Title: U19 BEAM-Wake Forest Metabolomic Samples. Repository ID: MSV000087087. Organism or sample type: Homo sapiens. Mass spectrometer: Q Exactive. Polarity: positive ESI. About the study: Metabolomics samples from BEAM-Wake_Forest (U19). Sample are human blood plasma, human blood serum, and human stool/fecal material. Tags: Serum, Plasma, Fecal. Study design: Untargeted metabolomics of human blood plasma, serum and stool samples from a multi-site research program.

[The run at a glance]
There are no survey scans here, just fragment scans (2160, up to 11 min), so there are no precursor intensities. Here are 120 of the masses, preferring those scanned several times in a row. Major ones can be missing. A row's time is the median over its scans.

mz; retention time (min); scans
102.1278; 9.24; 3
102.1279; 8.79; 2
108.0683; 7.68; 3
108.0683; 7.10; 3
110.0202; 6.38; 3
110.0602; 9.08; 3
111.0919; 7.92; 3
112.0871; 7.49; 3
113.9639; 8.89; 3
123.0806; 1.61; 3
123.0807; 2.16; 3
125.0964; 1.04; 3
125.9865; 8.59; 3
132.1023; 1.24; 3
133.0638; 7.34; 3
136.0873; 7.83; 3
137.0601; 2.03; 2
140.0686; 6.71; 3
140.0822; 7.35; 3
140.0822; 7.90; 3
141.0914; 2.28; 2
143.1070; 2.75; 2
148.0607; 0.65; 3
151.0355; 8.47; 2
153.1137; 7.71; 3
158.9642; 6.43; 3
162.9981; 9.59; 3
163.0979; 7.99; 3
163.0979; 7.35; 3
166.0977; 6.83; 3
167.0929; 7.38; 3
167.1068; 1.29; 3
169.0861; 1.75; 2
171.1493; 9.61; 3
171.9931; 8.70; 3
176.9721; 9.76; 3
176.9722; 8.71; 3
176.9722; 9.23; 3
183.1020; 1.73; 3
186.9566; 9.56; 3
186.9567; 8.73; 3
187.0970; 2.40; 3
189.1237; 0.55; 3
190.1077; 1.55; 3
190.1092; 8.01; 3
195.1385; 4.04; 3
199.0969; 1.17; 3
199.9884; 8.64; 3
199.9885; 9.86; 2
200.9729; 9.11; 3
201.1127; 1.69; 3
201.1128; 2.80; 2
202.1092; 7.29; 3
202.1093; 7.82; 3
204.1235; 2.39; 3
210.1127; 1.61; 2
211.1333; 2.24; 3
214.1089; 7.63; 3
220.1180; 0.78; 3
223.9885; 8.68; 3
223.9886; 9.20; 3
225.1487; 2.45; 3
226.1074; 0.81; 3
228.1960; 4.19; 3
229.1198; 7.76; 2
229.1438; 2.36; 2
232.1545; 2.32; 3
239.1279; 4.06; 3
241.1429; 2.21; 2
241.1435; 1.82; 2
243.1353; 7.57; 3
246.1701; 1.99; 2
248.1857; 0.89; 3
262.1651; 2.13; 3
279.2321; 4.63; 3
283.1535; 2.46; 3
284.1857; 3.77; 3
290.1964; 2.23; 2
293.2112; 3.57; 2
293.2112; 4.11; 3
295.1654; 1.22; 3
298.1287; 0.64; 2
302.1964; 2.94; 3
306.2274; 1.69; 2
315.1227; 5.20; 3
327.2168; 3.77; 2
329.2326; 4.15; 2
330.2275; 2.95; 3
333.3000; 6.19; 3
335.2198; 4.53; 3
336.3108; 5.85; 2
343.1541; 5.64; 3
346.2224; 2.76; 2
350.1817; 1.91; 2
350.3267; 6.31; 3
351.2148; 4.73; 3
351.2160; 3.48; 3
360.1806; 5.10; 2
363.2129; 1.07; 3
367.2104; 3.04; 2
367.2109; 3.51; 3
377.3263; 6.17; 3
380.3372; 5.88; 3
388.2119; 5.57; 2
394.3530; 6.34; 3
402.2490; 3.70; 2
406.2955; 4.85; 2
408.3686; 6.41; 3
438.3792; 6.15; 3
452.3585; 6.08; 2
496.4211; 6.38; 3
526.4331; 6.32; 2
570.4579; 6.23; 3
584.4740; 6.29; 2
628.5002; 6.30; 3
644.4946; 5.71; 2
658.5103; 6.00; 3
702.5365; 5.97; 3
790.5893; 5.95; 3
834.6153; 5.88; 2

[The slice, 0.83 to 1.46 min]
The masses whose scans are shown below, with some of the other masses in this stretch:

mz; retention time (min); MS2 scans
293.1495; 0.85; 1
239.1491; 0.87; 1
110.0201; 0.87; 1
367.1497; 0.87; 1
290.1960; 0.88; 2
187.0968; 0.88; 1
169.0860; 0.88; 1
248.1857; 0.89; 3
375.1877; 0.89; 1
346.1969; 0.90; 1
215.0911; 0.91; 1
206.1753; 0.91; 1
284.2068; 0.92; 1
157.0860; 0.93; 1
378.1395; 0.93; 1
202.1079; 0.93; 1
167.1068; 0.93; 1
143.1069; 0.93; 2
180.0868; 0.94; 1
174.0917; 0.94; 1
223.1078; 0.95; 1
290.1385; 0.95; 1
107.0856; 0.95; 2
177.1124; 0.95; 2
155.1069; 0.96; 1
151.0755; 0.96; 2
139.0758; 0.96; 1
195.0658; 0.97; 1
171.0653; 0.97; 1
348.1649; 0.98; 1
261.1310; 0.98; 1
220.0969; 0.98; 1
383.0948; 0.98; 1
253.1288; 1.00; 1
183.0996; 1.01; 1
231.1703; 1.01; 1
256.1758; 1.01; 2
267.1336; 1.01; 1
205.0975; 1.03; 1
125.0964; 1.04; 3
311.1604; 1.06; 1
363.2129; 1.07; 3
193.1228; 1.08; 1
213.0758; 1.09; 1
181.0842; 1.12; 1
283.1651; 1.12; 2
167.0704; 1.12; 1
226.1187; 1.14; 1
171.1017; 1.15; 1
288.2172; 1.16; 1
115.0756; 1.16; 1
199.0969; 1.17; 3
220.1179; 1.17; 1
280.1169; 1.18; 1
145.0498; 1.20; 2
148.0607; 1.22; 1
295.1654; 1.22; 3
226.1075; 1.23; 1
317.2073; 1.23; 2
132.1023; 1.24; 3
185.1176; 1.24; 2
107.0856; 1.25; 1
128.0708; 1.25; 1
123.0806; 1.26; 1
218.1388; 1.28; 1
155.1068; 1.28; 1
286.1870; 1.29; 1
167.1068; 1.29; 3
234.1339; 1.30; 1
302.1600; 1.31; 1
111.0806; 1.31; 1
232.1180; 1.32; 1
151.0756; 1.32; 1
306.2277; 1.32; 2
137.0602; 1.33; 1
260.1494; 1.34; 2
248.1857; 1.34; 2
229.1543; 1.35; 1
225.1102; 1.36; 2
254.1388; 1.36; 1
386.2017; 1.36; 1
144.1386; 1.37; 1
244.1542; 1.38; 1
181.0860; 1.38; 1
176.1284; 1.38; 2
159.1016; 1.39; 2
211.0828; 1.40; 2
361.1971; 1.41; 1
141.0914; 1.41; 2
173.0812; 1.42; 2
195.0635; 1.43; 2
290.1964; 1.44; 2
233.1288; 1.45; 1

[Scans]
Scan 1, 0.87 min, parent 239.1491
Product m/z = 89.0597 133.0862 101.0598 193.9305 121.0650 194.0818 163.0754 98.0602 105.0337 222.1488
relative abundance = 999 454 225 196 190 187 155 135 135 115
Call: Fragment formulas: 133.0862 C6H13O3+, 89.0597 C4H9O2+. Ion formula probably C10H23O6+. Confidence 0.83.
Chance of each structure for C10H22O6 [M+H]+: 0.35 pentaethylene glycol, OCCOCCOCCOCCOCCO | 0.65 none of these

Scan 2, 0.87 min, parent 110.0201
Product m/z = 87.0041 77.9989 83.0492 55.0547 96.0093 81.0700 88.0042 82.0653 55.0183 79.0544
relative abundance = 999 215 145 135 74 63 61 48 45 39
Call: Likely inorganic or metal-containing ion. A better scan would help confirm this. Confidence 0.89.

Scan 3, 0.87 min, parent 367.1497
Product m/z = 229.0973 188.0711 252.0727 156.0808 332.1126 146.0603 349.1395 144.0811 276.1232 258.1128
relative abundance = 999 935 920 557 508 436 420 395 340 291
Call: Mass differences fit H2O to 349.1395, H2O + NH3 to 332.1126. Fragments: 349.1395 C17H21N2O6+, 332.1126 C17H18NO6+, 229.0973 C13H13N2O2+, 188.0711 C11H10NO2+, 156.0808 C11H10N+, 146.0603 C9H8NO+. Tentatively 1-beta-D-Glucopyranosyl-L-tryptophan, NC(Cc1cn(C2OC(CO)C(O)C(O)C2O)c2ccccc12)C(=O)O or a related isomer (C17H22N2O7, [M+H]+). Confidence 0.70.
Chance of each structure for C17H22N2O7 [M+H]+: 0.16 1-beta-D-Glucopyranosyl-L-tryptophan, NC(Cc1cn(C2OC(CO)C(O)C(O)C2O)c2ccccc12)C(=O)O | 0.11 Tryptophan 2-C-mannoside, NC(Cc1c(C2OC(CO)C(O)C(O)C2O)[nH]c2ccccc12)C(=O)O | 0.73 none of these

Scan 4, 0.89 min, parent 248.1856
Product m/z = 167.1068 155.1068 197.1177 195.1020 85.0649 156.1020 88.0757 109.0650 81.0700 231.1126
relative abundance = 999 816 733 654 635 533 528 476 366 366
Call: Fragments: 167.1068 C10H15O2+, 155.1068 C9H15O2+, 85.0649 C5H9O+. Ion formula probably C12H26NO4+. Confidence 0.56.

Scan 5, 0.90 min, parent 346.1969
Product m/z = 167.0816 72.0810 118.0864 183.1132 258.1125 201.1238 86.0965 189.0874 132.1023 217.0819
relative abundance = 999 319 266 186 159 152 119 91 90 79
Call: Assigned ions: 167.0816 C8H11N2O2+, 72.0810 C4H10N+. Tentatively Glu-Val-Val, CC(C)C(NC(=O)C(NC(=O)C(N)CCC(=O)O)C(C)C)C(=O)O or a related isomer (C15H27N3O6, [M+H]+). Confidence 0.52. Likely class: Polypeptides.
Chance of each structure for C15H27N3O6 [M+H]+: 0.41 Glu-Val-Val, CC(C)C(NC(=O)C(NC(=O)C(N)CCC(=O)O)C(C)C)C(=O)O | 0.59 none of these

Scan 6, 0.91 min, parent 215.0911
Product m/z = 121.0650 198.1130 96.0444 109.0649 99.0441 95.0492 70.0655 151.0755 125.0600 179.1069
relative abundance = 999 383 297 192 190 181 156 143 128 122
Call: Mass differences fit CH2O2 + H2O to 151.0755. Fragments with one fitting formula: 121.0650 C8H9O+, 109.0649 C7H9O+, 99.0441 C5H7O2+, 96.0444 C5H6NO+, 95.0492 C6H7O+.

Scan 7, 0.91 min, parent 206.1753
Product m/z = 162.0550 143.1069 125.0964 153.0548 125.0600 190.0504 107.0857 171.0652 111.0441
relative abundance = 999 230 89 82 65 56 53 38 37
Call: Assigned product ions: 143.1069 C8H15O2+, 125.0964 C8H13O+, 107.0857 C8H11+. Likely formula C10H20O3 ([M+NH4]+, ion C10H24NO3+). Much of the strong signal is not assigned to this ion.

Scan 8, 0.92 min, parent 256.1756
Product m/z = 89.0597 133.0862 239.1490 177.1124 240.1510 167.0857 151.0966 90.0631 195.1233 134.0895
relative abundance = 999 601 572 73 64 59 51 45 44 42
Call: Fragment formulas: 239.1490 C10H23O6+, 177.1124 C8H17O4+, 133.0862 C6H13O3+, 89.0597 C4H9O2+. C10H22O6, seen as [M+NH4]+; assigned to pentaethylene glycol, OCCOCCOCCOCCOCCO. Confidence 0.91.
Chance of each structure for C10H22O6 [M+NH4]+: 0.91 pentaethylene glycol, OCCOCCOCCOCCOCCO | 0.09 none of these

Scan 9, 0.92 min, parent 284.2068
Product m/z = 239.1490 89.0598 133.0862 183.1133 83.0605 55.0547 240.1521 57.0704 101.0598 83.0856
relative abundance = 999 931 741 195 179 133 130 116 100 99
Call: Mass differences fit C2H7N to 239.1490. Likely formula C12H26O6 ([M+NH4]+, ion C12H30NO6+). A better scan would help confirm this. Confidence 0.86.
Chance of each structure for C12H26O6 [M+NH4]+: 0.49 3,6,9,12,15-Pentaoxaheptadecan-1-ol, CCOCCOCCOCCOCCOCCO | 0.51 none of these

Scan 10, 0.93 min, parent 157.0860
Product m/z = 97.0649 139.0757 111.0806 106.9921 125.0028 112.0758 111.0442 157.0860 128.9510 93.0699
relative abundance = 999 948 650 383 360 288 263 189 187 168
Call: Mass differences fit H2O to 139.0757, CH2O2 to 111.0806, C2H6O to 111.0442, C2H4O2 to 97.0649. Assigned product ions: 139.0757 C8H11O2+, 111.0806 C7H11O+, 111.0442 C6H7O2+, 97.0649 C6H9O+, 93.0699 C7H9+. Likely formula C8H12O3 ([M+H]+, ion C8H13O3+). Confidence 0.86.
Chance of each structure for C8H12O3 [M+H]+: 0.07 6-(2-oxopropyl)oxan-2-one, CC(=O)CC1CCCC(=O)O1 | 0.07 5-butanoyloxolan-2-one, CCCC(=O)C1CCC(=O)O1 | 0.04 3-(3-oxobutyl)oxolan-2-one, CC(=O)CCC1CCOC1=O | 0.82 none of these

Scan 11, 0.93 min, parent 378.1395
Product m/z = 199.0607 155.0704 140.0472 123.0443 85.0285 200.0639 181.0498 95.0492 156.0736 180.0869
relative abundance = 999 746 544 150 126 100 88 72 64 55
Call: Assigned product ions: 199.0607 C9H11O5+, 155.0704 C8H11O3+, 123.0443 C7H7O2+, 85.0285 C4H5O2+. [M+NH4]+ of C15H20O10: Glucosyringic acid, COc1cc(C(=O)O)cc(OC)c1OC1OC(CO)C(O)C(O)C1O, or an isomer much like it. Confidence 0.94.
Chance of each structure for C15H20O10 [M+NH4]+: 0.40 Glucosyringic acid, COc1cc(C(=O)O)cc(OC)c1OC1OC(CO)C(O)C(O)C1O | 0.12 Benzoic acid + 1O, 2MeO, O-Hex, COc1cc(C(=O)OC2OC(CO)C(O)C(O)C2O)cc(OC)c1O | 0.48 none of these

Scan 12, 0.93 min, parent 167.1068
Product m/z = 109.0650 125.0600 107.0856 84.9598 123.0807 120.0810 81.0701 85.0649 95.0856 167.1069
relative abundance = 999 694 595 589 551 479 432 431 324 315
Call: Assigned ions: 125.0600 C7H9O2+, 123.0807 C8H11O+, 109.0650 C7H9O+, 107.0856 C8H11+. Formula only (level 4): ion C10H15O2+; adduct uncertain.

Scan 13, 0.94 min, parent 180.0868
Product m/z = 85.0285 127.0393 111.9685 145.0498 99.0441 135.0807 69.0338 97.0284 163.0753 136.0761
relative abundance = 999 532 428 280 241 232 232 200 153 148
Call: Mass differences fit H2O + NH3 to 145.0498. Peaks explained: 145.0498 C6H9O4+, 127.0393 C6H7O3+, 99.0441 C5H7O2+, 85.0285 C4H5O2+. Likely formula C6H10O5 ([M+NH4]+, ion C6H14NO5+). Confidence 0.81.
Chance of each structure for C6H10O5 [M+NH4]+: 0.13 1,6-anhydro-b-glucose, OC1C2COC(O2)C(O)C1O | 0.05 3,6-anhydro-galactose, OC1OC2COC(C1O)C2O | 0.04 3-Deoxyglucosone, O=CC(=O)CC(O)C(O)CO | 0.04 2,5-Anhydro-mannose, O=CC1OC(CO)C(O)C1O | 0.03 O=CC(O)C(O)C1OC1CO | 0.71 none of these

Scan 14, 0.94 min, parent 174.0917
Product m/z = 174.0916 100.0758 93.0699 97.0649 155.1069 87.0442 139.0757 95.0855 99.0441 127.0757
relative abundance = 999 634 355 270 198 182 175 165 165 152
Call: Fragments with one fitting formula: 95.0855 C7H11+, 93.0699 C7H9+. Formula candidates: C11H12NO+ 0.49.

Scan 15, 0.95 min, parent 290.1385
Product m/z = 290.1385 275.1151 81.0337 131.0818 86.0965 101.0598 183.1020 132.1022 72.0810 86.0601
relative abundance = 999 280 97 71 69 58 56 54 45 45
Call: Peaks explained: 101.0598 C5H9O2+, 86.0965 C5H12N+, 81.0337 C5H5O+. Ion formula probably C16H20NO4+. Confidence 0.59.

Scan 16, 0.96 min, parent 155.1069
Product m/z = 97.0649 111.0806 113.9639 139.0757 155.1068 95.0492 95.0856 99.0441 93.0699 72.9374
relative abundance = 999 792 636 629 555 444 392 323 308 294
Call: Fragments: 139.0757 C8H11O2+, 111.0806 C7H11O+, 99.0441 C5H7O2+, 97.0649 C6H9O+, 95.0856 C7H11+, 95.0492 C6H7O+. Likely formula C9H14O2 ([M+H]+, ion C9H15O2+). Confidence 0.96.
Chance of each structure for C9H14O2 [M+H]+: 0.06 4-methyloct-3-ene-2,7-dione, CC(=O)C=C(C)CCC(C)=O | 0.06 3-methyloct-3-ene-2,7-dione, CC(=O)CCC=C(C)C(C)=O | 0.88 none of these

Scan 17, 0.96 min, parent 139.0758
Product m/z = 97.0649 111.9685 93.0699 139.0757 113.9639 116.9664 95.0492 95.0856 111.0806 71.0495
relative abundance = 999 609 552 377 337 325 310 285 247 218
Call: Appears at about the same time as scan 10, and the two masses fit one molecule, C8H12O3, as [M+H]+ there and [M+H-H2O]+ here. So this ion is probably C8H11O2+.

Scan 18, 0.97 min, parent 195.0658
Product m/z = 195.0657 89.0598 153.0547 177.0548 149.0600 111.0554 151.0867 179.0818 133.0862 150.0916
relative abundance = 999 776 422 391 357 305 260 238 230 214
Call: Mass differences fit H2O to 177.0548, C2H2O to 153.0547, CH2O2 to 149.0600. Fragments with one fitting formula: 153.0547 C8H9O3+, 133.0862 C6H13O3+, 89.0598 C4H9O2+. Often a marker: 133.0862 (polyethylene glycol unit), 89.0598 (polyethylene glycol unit); isomers are possible.

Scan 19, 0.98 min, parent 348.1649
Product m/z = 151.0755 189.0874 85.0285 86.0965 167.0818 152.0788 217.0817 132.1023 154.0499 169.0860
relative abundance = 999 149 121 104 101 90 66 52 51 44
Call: Peaks explained: 151.0755 C9H11O2+, 85.0285 C4H5O2+. Likely COc1cc(CCO)ccc1OC1OC(CO)C(O)C(O)C1O or a close isomer (C15H22O8, [M+NH4]+). Confidence 0.75.
Chance of each structure for C15H22O8 [M+NH4]+: 0.11 COc1cc(CCO)ccc1OC1OC(CO)C(O)C(O)C1O | 0.08 COc1cc(CCOC2OC(CO)C(O)C(O)C2O)ccc1O | 0.03 COc1ccc(CCO)cc1OC1OC(CO)C(O)C(O)C1O (in silico) | 0.78 none of these

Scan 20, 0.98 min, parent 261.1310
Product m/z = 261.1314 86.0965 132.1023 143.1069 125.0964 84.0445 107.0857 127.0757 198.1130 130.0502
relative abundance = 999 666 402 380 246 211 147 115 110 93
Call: Elutes with scan 8, and together they fit one molecule, C10H22O6, as [M+NH4]+ there and [M+Na]+ here. Going by this scan only: Fragments with one fitting formula: 132.1023 C6H14NO2+, 125.0964 C8H13O+, 107.0857 C8H11+, 86.0965 C5H12N+, 84.0445 C4H6NO+. Often a marker: 86.0965 (leucine or isoleucine immonium), 84.0445 (glutamate or glutamine fragment); isomers are possible.

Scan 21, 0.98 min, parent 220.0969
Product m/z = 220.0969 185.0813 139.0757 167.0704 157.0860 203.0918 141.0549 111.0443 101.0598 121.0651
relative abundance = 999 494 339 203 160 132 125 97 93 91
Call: Composition C12H14NO3+; not identified further. A better scan would help confirm this. Confidence 0.98.

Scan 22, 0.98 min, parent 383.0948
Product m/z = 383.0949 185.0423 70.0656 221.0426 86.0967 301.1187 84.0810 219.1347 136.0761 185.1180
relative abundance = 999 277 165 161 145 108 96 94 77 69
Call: Elutes with scan 11, and together they fit one molecule, C15H20O10, as [M+NH4]+ there and [M+Na]+ here. Without that clue: Mass differences fit C6H10O5 to 221.0426. Fragments with one fitting formula: 136.0761 C8H10NO+, 86.0967 C5H12N+, 84.0810 C5H10N+, 70.0656 C4H8N+. Often a marker: 136.0761 (tyrosine immonium), 86.0967 (leucine or isoleucine immonium), 84.0810 (lysine or pipecolate immonium); isomers are possible.

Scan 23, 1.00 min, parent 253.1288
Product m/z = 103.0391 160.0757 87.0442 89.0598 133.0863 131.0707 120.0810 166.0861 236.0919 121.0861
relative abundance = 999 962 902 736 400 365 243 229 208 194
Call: Mass differences fit C5H8O4 to 121.0861. Fragments with one fitting formula: 133.0863 C6H13O3+, 131.0707 C6H11O3+, 103.0391 C4H7O3+, 89.0598 C4H9O2+, 87.0442 C4H7O2+. Often a marker: 133.0863 (polyethylene glycol unit), 89.0598 (polyethylene glycol unit); isomers are possible. Formula candidates: C11H17N4O3+ 0.28.

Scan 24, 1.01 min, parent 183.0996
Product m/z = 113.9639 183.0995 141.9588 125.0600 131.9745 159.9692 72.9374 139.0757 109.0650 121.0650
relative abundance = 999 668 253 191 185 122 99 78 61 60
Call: Ion formula probably C6H11N6O+. A better scan would help confirm this. Much of the strong signal is not assigned to this ion.

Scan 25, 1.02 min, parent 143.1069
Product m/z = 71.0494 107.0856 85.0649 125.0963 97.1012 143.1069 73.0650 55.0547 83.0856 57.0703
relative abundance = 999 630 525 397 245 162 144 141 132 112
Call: Assigned ions: 107.0856 C8H11+, 71.0494 C4H7O+. Composition C8H15O2+; not identified further. Confidence 1.00.

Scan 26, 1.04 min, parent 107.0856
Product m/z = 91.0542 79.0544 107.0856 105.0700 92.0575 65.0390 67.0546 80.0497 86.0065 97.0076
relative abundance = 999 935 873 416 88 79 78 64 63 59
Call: Fragment formulas: 91.0542 C7H7+, 79.0544 C6H7+, 65.0390 C5H5+. Composition C8H11+; not identified further. Confidence 1.00.
Chance of each structure for C8H12O [M+H-H2O]+: 0.07 2,5-dimethylcyclohexa-2,4-dien-1-ol, CC1=CC=C(C)C(O)C1 | 0.06 1,5-dimethylcyclohexa-2,4-dien-1-ol, CC1=CC=CC(C)(O)C1 | 0.05 1,4-dimethylcyclohexa-2,4-dien-1-ol, CC1=CCC(C)(O)C=C1 | 0.82 none of these

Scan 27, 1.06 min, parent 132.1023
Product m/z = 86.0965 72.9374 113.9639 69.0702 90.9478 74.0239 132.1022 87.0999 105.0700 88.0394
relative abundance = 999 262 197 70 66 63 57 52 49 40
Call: Peaks explained: 88.0394 C3H6NO2+, 86.0965 C5H12N+, 74.0239 C2H4NO2+, 69.0702 C5H9+. Likely formula C6H13NO2 ([M+H]+, ion C6H14NO2+). Confidence 0.97.
Chance of each structure for C6H13NO2 [M+H]+: 0.22 Leucine, CC(C)CC(N)C(=O)O | 0.12 Isoleucine, CCC(C)C(N)C(=O)O | 0.05 Norleucine, CCCCC(N)C(=O)O | 0.61 none of these

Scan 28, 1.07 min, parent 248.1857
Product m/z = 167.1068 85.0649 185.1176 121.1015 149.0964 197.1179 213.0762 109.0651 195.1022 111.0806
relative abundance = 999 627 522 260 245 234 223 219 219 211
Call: Fragment formulas: 185.1176 C10H17O3+, 167.1068 C10H15O2+, 121.1015 C9H13+, 85.0649 C5H9O+. Composition C12H26NO4+; not identified further. Confidence 0.94.

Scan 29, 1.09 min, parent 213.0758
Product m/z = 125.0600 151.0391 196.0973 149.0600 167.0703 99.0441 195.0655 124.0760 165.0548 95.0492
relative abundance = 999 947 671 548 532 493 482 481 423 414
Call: Mass differences fit H2O to 195.0655, CH2O2 to 167.0703, CH2O2 + H2O to 149.0600. Fragments with one fitting formula: 125.0600 C7H9O2+, 99.0441 C5H7O2+, 95.0492 C6H7O+.

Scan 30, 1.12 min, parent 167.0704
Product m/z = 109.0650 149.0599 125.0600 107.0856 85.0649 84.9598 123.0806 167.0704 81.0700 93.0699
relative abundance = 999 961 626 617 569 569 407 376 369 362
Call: Assigned ions: 149.0599 C9H9O2+, 125.0600 C7H9O2+, 109.0650 C7H9O+. Formula only (level 4): ion C9H11O3+; adduct uncertain.

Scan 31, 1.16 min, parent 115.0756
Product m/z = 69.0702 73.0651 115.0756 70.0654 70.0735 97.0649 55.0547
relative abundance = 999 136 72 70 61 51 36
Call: Assigned product ions: 73.0651 C4H9O+, 69.0702 C5H9+. Likely formula C6H10O2 ([M+H]+, ion C6H11O2+). Confidence 0.99.
Chance of each structure for C6H10O2 [M+H]+: 0.31 Caprolactone, O=C1CCCCCO1 | 0.05 5-Hexanolide, CC1CCCC(=O)O1 | 0.04 Gamma-Caprolactone, CCC1CCC(=O)O1 | 0.60 none of these

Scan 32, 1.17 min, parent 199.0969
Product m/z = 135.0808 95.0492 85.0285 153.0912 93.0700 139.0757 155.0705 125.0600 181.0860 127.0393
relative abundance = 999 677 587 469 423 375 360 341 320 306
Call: Peaks explained: 153.0912 C9H13O2+, 139.0757 C8H11O2+, 135.0808 C9H11O+, 95.0492 C6H7O+, 93.0700 C7H9+, 85.0285 C4H5O2+. Formula only (level 4): C10H14O4, [M+H]+.

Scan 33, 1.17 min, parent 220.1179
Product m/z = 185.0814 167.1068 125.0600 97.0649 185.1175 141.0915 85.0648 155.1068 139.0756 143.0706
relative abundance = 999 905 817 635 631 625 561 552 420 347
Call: Assigned product ions: 185.0814 C9H13O4+, 125.0600 C7H9O2+, 97.0649 C6H9O+. Likely formula C9H14O5 ([M+NH4]+, ion C9H18NO5+). Confidence 0.92.

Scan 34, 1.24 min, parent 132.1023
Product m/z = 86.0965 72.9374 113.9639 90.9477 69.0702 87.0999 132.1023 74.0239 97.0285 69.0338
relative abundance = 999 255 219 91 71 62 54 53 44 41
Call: Comes out with scan 31, and together they fit one molecule, C6H10O2, as [M+H]+ there and [M+NH4]+ here. That would make the ion C6H14NO2+.
Chance of each structure for C6H13NO2 [M+H]+: 0.22 Leucine, CC(C)CC(N)C(=O)O | 0.12 Isoleucine, CCC(C)C(N)C(=O)O | 0.05 Norleucine, CCCCC(N)C(=O)O | 0.61 none of these

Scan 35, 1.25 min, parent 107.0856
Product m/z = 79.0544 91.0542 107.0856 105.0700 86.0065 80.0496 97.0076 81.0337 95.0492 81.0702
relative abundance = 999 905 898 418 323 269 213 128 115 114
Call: Peaks explained: 91.0542 C7H7+, 79.0544 C6H7+. Composition C8H11+; not identified further. Confidence 0.99.

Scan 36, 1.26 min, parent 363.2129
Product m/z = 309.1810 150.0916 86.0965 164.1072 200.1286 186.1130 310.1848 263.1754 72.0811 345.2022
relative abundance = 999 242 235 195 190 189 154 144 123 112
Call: Peaks explained: 309.1810 C16H25N2O4+, 164.1072 C10H14NO+, 150.0916 C9H12NO+, 86.0965 C5H12N+. Likely formula C16H30N2O7 ([M+H]+, ion C16H31N2O7+). Confidence 0.84.

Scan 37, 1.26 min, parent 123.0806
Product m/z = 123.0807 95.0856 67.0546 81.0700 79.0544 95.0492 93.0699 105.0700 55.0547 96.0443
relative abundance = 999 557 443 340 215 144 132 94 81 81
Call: Fragments: 95.0856 C7H11+, 95.0492 C6H7O+, 93.0699 C7H9+, 81.0700 C6H9+, 79.0544 C6H7+, 67.0546 C5H7+. Composition C8H11O+; not identified further. Confidence 1.00.

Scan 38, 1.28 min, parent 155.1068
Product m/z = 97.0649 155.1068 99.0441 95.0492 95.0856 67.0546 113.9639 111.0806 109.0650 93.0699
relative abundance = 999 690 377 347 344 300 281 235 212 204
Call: Assigned product ions: 111.0806 C7H11O+, 99.0441 C5H7O2+, 97.0649 C6H9O+, 95.0856 C7H11+, 95.0492 C6H7O+, 67.0546 C5H7+. Composition C9H15O2+; not identified further. Confidence 1.00.

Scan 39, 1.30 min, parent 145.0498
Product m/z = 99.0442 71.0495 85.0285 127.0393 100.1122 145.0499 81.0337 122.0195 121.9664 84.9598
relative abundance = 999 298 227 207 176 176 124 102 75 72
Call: Assigned ions: 99.0442 C5H7O2+, 85.0285 C4H5O2+, 71.0495 C4H7O+. Composition C6H9O4+; not identified further. Possibly formed in the source. Confidence 1.00.

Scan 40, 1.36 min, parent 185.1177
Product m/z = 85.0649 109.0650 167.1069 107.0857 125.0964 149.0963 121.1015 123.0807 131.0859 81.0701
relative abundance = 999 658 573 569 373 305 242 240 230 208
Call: Peaks explained: 167.1069 C10H15O2+, 149.0963 C10H13O+, 125.0964 C8H13O+, 109.0650 C7H9O+, 107.0857 C8H11+, 85.0649 C5H9O+. Composition C10H17O3+; not identified further. Confidence 0.99.

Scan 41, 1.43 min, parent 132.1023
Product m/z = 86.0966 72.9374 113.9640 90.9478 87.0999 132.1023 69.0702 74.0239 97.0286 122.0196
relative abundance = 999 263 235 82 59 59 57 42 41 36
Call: This mass peaks at the same time as that of scan 31, and together they fit one molecule, C6H10O2, as [M+H]+ there and [M+NH4]+ here. The ion is then C6H14NO2+.
Chance of each structure for C6H13NO2 [M+H]+: 0.22 Leucine, CC(C)CC(N)C(=O)O | 0.12 Isoleucine, CCC(C)C(N)C(=O)O | 0.05 Norleucine, CCCCC(N)C(=O)O | 0.61 none of these

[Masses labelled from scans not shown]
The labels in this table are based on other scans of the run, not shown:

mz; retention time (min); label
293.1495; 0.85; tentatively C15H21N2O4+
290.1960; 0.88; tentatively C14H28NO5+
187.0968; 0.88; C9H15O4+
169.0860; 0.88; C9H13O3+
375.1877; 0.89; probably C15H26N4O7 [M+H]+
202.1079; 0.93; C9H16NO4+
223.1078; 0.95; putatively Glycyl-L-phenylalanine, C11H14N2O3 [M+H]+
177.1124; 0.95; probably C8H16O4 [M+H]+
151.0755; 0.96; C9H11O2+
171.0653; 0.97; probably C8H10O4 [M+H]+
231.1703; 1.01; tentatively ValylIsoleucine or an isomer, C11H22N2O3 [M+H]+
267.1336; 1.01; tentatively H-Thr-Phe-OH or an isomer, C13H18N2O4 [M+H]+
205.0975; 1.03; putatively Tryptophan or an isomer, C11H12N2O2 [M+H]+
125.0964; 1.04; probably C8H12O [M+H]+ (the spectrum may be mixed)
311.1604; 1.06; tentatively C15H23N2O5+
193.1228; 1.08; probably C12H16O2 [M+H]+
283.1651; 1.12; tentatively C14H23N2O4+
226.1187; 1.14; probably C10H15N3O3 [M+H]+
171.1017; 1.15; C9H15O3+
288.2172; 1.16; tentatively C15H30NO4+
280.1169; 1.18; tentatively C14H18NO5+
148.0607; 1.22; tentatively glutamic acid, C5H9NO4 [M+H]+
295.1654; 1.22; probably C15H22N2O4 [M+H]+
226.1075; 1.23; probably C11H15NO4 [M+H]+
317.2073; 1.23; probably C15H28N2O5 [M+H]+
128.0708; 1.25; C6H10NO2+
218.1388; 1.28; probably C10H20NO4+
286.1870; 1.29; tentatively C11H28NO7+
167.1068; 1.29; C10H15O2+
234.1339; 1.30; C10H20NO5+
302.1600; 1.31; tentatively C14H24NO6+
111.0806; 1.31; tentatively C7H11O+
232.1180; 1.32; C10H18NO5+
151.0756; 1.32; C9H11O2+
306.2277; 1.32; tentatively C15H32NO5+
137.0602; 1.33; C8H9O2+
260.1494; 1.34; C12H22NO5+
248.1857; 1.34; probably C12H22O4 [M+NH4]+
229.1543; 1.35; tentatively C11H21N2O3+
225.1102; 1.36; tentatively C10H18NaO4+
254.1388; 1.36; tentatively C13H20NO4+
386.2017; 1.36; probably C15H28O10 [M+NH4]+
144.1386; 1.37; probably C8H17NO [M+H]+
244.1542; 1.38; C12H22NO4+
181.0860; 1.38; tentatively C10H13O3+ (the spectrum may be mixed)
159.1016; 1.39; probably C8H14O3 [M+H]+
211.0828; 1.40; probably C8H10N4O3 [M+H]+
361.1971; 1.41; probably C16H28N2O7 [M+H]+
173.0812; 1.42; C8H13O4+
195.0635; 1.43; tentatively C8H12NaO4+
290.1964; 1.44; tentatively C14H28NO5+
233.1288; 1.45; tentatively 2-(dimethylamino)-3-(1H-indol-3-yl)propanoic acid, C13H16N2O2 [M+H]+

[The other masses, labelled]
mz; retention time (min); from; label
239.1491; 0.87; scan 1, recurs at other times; tentatively C10H23O6+ (perhaps background, or a peak's tail)
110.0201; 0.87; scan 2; probably an inorganic or metal-containing ion
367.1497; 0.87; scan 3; tentatively 1-beta-D-Glucopyranosyl-L-tryptophan or an isomer, C17H22N2O7 [M+H]+
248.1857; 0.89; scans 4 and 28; tentatively C12H26NO4+
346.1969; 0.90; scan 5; tentatively Glu-Val-Val or an isomer, C15H27N3O6 [M+H]+
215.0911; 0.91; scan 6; unknown
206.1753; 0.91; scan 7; probably C10H20O3 [M+NH4]+ (the spectrum may be mixed)
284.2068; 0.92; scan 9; probably C12H26O6 [M+NH4]+
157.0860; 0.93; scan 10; probably C8H12O3 [M+H]+
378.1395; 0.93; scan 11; Glucosyringic acid or an isomer, C15H20O10 [M+NH4]+
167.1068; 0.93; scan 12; C10H15O2+
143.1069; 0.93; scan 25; C8H15O2+
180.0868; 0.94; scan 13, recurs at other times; probably C6H10O5 [M+NH4]+ (perhaps background, or a peak's tail)
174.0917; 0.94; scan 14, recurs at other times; unknown (perhaps background, or a peak's tail)
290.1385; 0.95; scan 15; tentatively C16H20NO4+
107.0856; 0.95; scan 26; C8H11+
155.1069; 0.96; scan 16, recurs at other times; probably C9H14O2 [M+H]+ (perhaps background, or a peak's tail)
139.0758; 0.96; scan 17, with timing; probably [M+H-H2O]+ of the molecule that gives 157.0860 (C8H12O3)
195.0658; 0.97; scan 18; unknown
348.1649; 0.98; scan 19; likely COc1cc(CCO)ccc1OC1OC(CO)C(O)C(O)C1O or an isomer, C15H22O8 [M+NH4]+
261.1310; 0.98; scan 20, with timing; probably [M+Na]+ of the molecule that gives 256.1758 (pentaethylene glycol), usually a lab contaminant
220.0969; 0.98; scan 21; probably C12H14NO3+
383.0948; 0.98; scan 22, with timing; probably [M+Na]+ of the molecule that gives 378.1395 (Glucosyringic acid or an isomer)
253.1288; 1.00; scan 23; unknown
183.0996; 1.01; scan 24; tentatively C6H11N6O+ (the spectrum may be mixed)
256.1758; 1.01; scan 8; pentaethylene glycol, C10H22O6 [M+NH4]+, usually a lab contaminant
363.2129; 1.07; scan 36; probably C16H30N2O7 [M+H]+
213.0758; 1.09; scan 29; unknown
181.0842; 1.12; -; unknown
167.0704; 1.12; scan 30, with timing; probably [M+H-2H2O]+ of the molecule that gives 220.1179 (C9H14O5)
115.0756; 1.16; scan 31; probably C6H10O2 [M+H]+
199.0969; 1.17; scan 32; probably C10H14O4 [M+H]+
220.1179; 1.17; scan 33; probably C9H14O5 [M+NH4]+
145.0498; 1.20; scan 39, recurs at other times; C6H9O4+ (perhaps background, or a peak's tail)
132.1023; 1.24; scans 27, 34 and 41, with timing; probably [M+NH4]+ of the molecule that gives 115.0756 (C6H10O2)
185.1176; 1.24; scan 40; C10H17O3+
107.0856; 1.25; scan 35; C8H11+
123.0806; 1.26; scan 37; C8H11O+
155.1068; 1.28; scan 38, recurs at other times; C9H15O2+ (perhaps background, or a peak's tail)
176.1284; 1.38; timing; probably [M+NH4]+ of the molecule that gives 159.1016 (C8H14O3)
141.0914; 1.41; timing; probably [M+H-H2O]+ of the molecule that gives 159.1016 (C8H14O3)

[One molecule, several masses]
- At 0.93 min, 2 masses probably come from one molecule, C8H12O3: 157.0860 [M+H]+ and 139.0758 [M+H-H2O]+.
- At 0.93 min, 2 masses probably come from one molecule, Glucosyringic acid or an isomer (C15H20O10): 378.1395 [M+NH4]+ and 383.0948 [M+Na]+.
- At 1.01 min, 2 masses probably come from one molecule, pentaethylene glycol (C10H22O6), usually a lab contaminant: 256.1758 [M+NH4]+ and 261.1310 [M+Na]+.
- At 1.16 min, 2 masses probably come from one molecule, C6H10O2: 115.0756 [M+H]+ and 132.1023 [M+NH4]+.
- At 1.17 min, 2 masses probably come from one molecule, C9H14O5: 220.1179 [M+NH4]+ and 167.0704 [M+H-2H2O]+.
- At 1.39 min, 3 masses probably come from one molecule, C8H14O3: 159.1016 [M+H]+, 176.1284 [M+NH4]+ and 141.0914 [M+H-H2O]+.